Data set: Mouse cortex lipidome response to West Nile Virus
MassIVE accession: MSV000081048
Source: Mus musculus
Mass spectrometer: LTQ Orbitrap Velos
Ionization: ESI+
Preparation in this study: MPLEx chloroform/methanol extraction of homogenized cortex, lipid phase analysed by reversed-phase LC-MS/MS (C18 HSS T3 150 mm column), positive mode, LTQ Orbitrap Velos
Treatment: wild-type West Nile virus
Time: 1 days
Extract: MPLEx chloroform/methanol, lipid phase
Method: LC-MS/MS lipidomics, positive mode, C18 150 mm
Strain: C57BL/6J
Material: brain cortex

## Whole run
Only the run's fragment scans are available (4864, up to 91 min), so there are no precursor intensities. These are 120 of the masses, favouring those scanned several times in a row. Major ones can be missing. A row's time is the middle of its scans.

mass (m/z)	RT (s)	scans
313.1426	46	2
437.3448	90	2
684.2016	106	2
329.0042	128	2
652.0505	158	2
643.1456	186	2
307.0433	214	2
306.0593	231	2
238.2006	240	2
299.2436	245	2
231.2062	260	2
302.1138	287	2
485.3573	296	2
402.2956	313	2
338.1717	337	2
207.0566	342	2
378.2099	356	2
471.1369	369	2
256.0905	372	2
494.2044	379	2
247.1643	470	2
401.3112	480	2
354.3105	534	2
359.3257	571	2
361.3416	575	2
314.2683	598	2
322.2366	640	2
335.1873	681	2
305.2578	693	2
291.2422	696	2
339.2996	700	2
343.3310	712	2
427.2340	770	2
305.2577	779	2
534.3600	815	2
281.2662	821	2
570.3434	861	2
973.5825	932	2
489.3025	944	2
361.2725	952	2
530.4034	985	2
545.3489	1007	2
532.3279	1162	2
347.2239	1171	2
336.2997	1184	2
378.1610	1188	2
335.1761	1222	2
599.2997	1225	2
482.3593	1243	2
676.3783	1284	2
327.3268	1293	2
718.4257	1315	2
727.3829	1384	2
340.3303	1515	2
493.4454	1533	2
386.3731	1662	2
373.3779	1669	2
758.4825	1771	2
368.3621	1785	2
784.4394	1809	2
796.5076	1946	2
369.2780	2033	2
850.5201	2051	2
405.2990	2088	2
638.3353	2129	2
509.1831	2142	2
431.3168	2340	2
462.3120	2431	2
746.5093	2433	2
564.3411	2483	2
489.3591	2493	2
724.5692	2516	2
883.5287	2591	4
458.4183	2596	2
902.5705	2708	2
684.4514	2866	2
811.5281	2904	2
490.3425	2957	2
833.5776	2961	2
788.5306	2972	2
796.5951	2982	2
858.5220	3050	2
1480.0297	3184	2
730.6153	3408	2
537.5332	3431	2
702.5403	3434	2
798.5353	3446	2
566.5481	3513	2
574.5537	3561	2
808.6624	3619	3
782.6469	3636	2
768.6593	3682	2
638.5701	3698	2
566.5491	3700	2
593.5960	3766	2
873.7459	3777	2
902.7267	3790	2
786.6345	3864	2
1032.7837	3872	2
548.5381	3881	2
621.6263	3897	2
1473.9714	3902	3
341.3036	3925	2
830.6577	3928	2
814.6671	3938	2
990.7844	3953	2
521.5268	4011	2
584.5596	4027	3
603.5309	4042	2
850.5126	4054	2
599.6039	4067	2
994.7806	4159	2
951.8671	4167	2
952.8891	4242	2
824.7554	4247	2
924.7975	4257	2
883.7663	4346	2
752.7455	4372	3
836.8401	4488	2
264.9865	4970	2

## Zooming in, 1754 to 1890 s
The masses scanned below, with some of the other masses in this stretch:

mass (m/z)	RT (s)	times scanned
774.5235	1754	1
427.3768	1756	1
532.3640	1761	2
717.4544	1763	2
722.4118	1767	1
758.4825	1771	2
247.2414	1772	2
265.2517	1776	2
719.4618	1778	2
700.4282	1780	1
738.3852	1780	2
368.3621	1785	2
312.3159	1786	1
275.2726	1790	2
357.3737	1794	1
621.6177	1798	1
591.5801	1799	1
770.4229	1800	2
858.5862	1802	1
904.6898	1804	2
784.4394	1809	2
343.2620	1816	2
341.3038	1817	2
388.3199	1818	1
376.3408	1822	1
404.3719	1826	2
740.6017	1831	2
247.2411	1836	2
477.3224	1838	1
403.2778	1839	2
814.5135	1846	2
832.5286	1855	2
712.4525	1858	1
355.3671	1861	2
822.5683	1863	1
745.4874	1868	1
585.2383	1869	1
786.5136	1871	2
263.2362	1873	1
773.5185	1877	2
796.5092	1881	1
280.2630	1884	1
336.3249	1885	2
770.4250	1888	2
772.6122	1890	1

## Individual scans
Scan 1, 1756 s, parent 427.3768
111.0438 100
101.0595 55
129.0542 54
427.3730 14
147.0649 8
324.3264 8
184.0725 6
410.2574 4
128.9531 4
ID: Ion C26H51O4+, likely [M+H]+ of C26H50O4; structure open. Confidence 0.98. Likely class: Fatty Acyls.
Ranked candidates for C26H50O4 [M+H]+:
  0.21 bis(8-methylnonyl) hexanedioate, CC(C)CCCCCCCOC(=O)CCCCC(=O)OCCCCCCCC(C)C
  0.08 didecyl hexanedioate, CCCCCCCCCCOC(=O)CCCCC(=O)OCCCCCCCCCC
  0.03 bis(5-methyl-2-propan-2-ylhexyl) hexanedioate, CC(C)CCC(COC(=O)CCCCC(=O)OCC(CCC(C)C)C(C)C)C(C)C
  0.68 none of these
Peaks:
  101.0595 C5H9O2+
  111.0438 C6H7O2+
  129.0542 C6H9O3+
  147.0649 C6H11O4+
  427.3730 precursor

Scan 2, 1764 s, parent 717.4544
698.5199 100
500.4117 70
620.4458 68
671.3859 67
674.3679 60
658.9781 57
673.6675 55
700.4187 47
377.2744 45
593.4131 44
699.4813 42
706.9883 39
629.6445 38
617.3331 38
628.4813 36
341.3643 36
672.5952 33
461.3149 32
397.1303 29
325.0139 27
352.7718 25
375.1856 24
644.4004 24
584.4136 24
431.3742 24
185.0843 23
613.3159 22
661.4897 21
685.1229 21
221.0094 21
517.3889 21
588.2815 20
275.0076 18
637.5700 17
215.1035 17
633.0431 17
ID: Ion formula probably C42H61N4O6+. This scan alone may not settle the call.

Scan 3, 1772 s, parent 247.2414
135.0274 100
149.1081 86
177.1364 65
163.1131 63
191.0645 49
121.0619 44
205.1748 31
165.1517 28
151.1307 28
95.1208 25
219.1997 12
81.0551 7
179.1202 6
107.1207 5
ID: Ion formula C18H31+; adduct and structure open. This scan alone may not settle the call. Some main peaks are unassigned, so the spectrum may be mixed.

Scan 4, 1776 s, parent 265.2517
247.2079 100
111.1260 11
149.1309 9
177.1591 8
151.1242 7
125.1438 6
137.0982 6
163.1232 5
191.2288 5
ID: Ion formula C18H33O+; adduct and structure open. This scan alone may not settle the call. Some main peaks are unassigned, so the spectrum may be mixed.

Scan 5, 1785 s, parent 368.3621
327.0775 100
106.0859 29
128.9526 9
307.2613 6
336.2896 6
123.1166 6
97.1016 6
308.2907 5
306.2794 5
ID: Small ions: 123.1166 C9H15+, 106.0859 C4H12NO2+, 97.1016 C7H13+.

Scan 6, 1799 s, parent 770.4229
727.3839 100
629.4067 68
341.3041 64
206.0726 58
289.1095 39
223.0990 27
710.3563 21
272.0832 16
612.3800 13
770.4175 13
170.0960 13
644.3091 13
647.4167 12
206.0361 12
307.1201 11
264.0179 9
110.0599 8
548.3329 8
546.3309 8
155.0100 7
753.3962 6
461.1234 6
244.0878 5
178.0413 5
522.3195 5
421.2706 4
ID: Precursor loses C2H8NO4P to 629.4067. Small ions: 170.0960 C12H12N+, 110.0599 C6H8NO+.

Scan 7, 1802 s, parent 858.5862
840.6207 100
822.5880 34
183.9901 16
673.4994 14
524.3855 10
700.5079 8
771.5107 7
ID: Ion formula probably C46H85NO11P+. This scan alone may not settle the call. Some main peaks are unassigned, so the spectrum may be mixed.

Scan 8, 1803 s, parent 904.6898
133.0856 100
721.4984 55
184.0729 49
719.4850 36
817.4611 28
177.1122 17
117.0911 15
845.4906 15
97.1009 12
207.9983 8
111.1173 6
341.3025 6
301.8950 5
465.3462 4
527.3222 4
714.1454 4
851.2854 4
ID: Small ions: 133.0856 C6H13O3+, 117.0911 C6H13O2+, 111.1173 C8H15+, 97.1009 C7H13+.

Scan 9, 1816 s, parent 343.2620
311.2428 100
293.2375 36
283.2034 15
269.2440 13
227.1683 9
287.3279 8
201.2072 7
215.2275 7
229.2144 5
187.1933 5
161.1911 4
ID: Ion formula C23H35O2+; adduct and structure open. This scan alone may not settle the call. Some main peaks are unassigned, so the spectrum may be mixed.

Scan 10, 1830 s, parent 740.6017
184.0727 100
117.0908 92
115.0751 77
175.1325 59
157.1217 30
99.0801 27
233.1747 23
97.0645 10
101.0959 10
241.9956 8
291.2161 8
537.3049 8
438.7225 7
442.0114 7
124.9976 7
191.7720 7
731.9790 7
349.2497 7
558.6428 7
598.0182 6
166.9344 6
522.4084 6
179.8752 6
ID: Small ions: 117.0908 C6H13O2+, 115.0751 C6H11O2+, 101.0959 C6H13O+, 99.0801 C6H11O+, 97.0645 C6H9O+.

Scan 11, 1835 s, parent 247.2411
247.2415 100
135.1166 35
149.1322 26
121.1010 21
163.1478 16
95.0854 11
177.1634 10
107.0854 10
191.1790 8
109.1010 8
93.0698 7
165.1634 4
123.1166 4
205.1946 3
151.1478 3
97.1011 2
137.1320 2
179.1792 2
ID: Ion formula C18H31+; adduct and structure open. Confidence 1.00.
Peaks:
  93.0698 C7H9+
  95.0854 C7H11+
  97.1011 C7H13+
  107.0854 C8H11+
  109.1010 C8H13+
  121.1010 C9H13+
  123.1166 C9H15+
  135.1166 C10H15+
  137.1320 C10H17+
  149.1322 C11H17+
  151.1478 C11H19+
  163.1478 C12H19+
  165.1634 C12H21+
  177.1634 C13H21+
  179.1792 C13H23+
  191.1790 C14H23+
  205.1946 C15H25+
  247.2415 precursor

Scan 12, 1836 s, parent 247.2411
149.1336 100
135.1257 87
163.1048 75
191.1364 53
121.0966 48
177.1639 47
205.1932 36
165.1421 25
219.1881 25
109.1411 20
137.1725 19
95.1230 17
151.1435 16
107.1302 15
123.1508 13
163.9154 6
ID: Ion formula probably C18H31+. Some main peaks are unassigned, so the spectrum may be mixed.

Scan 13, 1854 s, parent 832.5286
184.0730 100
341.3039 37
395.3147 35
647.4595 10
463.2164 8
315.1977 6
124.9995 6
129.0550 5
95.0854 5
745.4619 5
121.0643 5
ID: Ion formula probably C43H79NO12P+. This scan alone may not settle the call. Confidence 0.67.
Peaks:
  95.0854 C7H11+
  121.0643 C8H9O+
  124.9995 C2H6O4P+
  129.0550 C6H9O3+
  184.0730 C5H15NO4P+
  341.3039 C21H41O3+
  395.3147 C24H43O4+
  745.4619 C39H70O11P+

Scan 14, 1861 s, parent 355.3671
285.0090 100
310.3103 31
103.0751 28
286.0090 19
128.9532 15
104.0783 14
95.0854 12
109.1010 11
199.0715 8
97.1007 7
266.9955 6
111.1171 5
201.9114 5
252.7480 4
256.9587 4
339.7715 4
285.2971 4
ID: Likely siloxane background ion. Confidence 0.95.

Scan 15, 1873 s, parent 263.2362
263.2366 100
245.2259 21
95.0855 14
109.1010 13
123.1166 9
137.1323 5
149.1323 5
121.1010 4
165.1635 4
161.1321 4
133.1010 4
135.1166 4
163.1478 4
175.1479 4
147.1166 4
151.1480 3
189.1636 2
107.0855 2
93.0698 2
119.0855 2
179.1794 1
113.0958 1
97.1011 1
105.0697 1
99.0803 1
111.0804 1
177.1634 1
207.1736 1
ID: Ion formula C18H31O+; adduct and structure open. Confidence 1.00. Likely class: Fatty Acyls.
Peaks:
  93.0698 C7H9+
  95.0855 C7H11+
  97.1011 C7H13+
  99.0803 C6H11O+
  105.0697 C8H9+
  107.0855 C8H11+
  109.1010 C8H13+
  111.0804 C7H11O+
  113.0958 C7H13O+
  119.0855 C9H11+
  121.1010 C9H13+
  123.1166 C9H15+
  133.1010 C10H13+
  135.1166 C10H15+
  137.1323 C10H17+
  147.1166 C11H15+
  149.1323 C11H17+
  151.1480 C11H19+
  161.1321 C12H17+
  163.1478 C12H19+
  165.1635 C12H21+
  175.1479 C13H19+
  177.1634 C13H21+
  179.1794 C13H23+
  189.1636 C14H21+
  207.1736 C14H23O+
  245.2259 C18H29+
  263.2366 precursor

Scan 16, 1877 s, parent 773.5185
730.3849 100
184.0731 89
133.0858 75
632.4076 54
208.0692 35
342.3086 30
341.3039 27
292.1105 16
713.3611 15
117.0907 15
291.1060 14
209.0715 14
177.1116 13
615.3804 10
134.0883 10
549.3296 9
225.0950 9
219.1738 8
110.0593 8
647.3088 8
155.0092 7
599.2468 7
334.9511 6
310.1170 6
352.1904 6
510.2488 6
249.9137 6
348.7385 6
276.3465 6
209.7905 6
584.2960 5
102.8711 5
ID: Small ions: 133.0858 C6H13O3+, 117.0907 C6H13O2+.

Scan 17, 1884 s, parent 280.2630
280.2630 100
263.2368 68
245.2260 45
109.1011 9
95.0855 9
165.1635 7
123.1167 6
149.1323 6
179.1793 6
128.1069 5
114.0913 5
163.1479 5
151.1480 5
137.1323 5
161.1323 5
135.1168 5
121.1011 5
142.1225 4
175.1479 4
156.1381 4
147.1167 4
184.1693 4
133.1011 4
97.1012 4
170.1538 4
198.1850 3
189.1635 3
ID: Ion formula C18H34NO+; adduct and structure open. Confidence 1.00. Likely class: Fatty Acyls.
Peaks:
  95.0855 C7H11+
  97.1012 C7H13+
  109.1011 C8H13+
  114.0913 C6H12NO+
  121.1011 C9H13+
  123.1167 C9H15+
  128.1069 C7H14NO+
  133.1011 C10H13+
  135.1168 C10H15+
  137.1323 C10H17+
  142.1225 C8H16NO+
  147.1167 C11H15+
  149.1323 C11H17+
  151.1480 C11H19+
  156.1381 C9H18NO+
  163.1479 C12H19+
  165.1635 C12H21+
  170.1538 C10H20NO+
  179.1793 C13H23+
  184.1693 C11H22NO+
  198.1850 C12H24NO+
  245.2260 C18H29+
  263.2368 C18H31O+
  280.2630 precursor

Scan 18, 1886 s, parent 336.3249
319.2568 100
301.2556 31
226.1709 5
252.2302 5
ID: Ion formula C22H42NO+; adduct and structure open. This scan alone may not settle the call. Some main peaks are unassigned, so the spectrum may be mixed.

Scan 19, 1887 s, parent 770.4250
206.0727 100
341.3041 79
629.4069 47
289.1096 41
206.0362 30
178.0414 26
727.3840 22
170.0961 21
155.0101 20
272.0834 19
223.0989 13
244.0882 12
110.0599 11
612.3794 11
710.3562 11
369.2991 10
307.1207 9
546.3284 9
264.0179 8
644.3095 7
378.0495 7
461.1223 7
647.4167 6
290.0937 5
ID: Precursor loses C2H8NO4P to 629.4069. Small ions: 170.0961 C12H12N+, 110.0599 C6H8NO+.

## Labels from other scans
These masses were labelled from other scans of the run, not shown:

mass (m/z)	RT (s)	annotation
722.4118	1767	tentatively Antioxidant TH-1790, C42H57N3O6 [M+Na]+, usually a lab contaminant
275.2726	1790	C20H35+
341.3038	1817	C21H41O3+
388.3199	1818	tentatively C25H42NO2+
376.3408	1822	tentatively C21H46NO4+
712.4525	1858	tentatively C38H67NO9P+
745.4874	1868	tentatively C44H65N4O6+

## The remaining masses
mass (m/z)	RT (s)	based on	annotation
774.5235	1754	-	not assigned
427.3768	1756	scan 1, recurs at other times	probably C26H50O4 [M+H]+ (perhaps background, or a peak's tail)
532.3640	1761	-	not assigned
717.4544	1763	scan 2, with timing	probably [M+NH4]+ of the molecule that gives 722.4118 (tentatively Antioxidant TH-1790), usually a lab contaminant
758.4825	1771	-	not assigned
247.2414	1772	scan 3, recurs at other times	probably C18H31+ (the spectrum may be mixed) (perhaps background, or a peak's tail)
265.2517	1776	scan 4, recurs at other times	probably C18H33O+ (the spectrum may be mixed) (perhaps background, or a peak's tail)
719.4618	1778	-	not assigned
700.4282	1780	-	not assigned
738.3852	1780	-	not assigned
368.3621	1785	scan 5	not assigned
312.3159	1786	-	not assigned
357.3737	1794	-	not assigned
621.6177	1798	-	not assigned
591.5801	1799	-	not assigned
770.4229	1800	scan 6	not assigned
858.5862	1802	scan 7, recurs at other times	tentatively C46H85NO11P+ (the spectrum may be mixed) (perhaps background, or a peak's tail)
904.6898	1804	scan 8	not assigned
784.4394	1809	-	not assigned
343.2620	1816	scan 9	probably C23H35O2+ (the spectrum may be mixed)
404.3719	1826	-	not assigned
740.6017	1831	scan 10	not assigned
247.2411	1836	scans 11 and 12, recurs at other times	C18H31+ (perhaps background, or a peak's tail)
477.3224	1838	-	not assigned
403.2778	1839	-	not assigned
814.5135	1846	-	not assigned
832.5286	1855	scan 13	tentatively C43H79NO12P+
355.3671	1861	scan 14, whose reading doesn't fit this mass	not assigned
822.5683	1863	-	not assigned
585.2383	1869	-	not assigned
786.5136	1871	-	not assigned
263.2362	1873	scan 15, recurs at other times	C18H31O+ (perhaps background, or a peak's tail)
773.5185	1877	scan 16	not assigned
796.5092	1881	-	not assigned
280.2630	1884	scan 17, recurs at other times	C18H34NO+ (perhaps background, or a peak's tail)
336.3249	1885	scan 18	probably C22H42NO+ (the spectrum may be mixed)
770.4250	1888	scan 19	not assigned
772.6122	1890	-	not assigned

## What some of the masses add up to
- At 1767 s, 2 masses probably come from one molecule, tentatively Antioxidant TH-1790 (C42H57N3O6), usually a lab contaminant: 722.4118 [M+Na]+ and 717.4544 [M+NH4]+.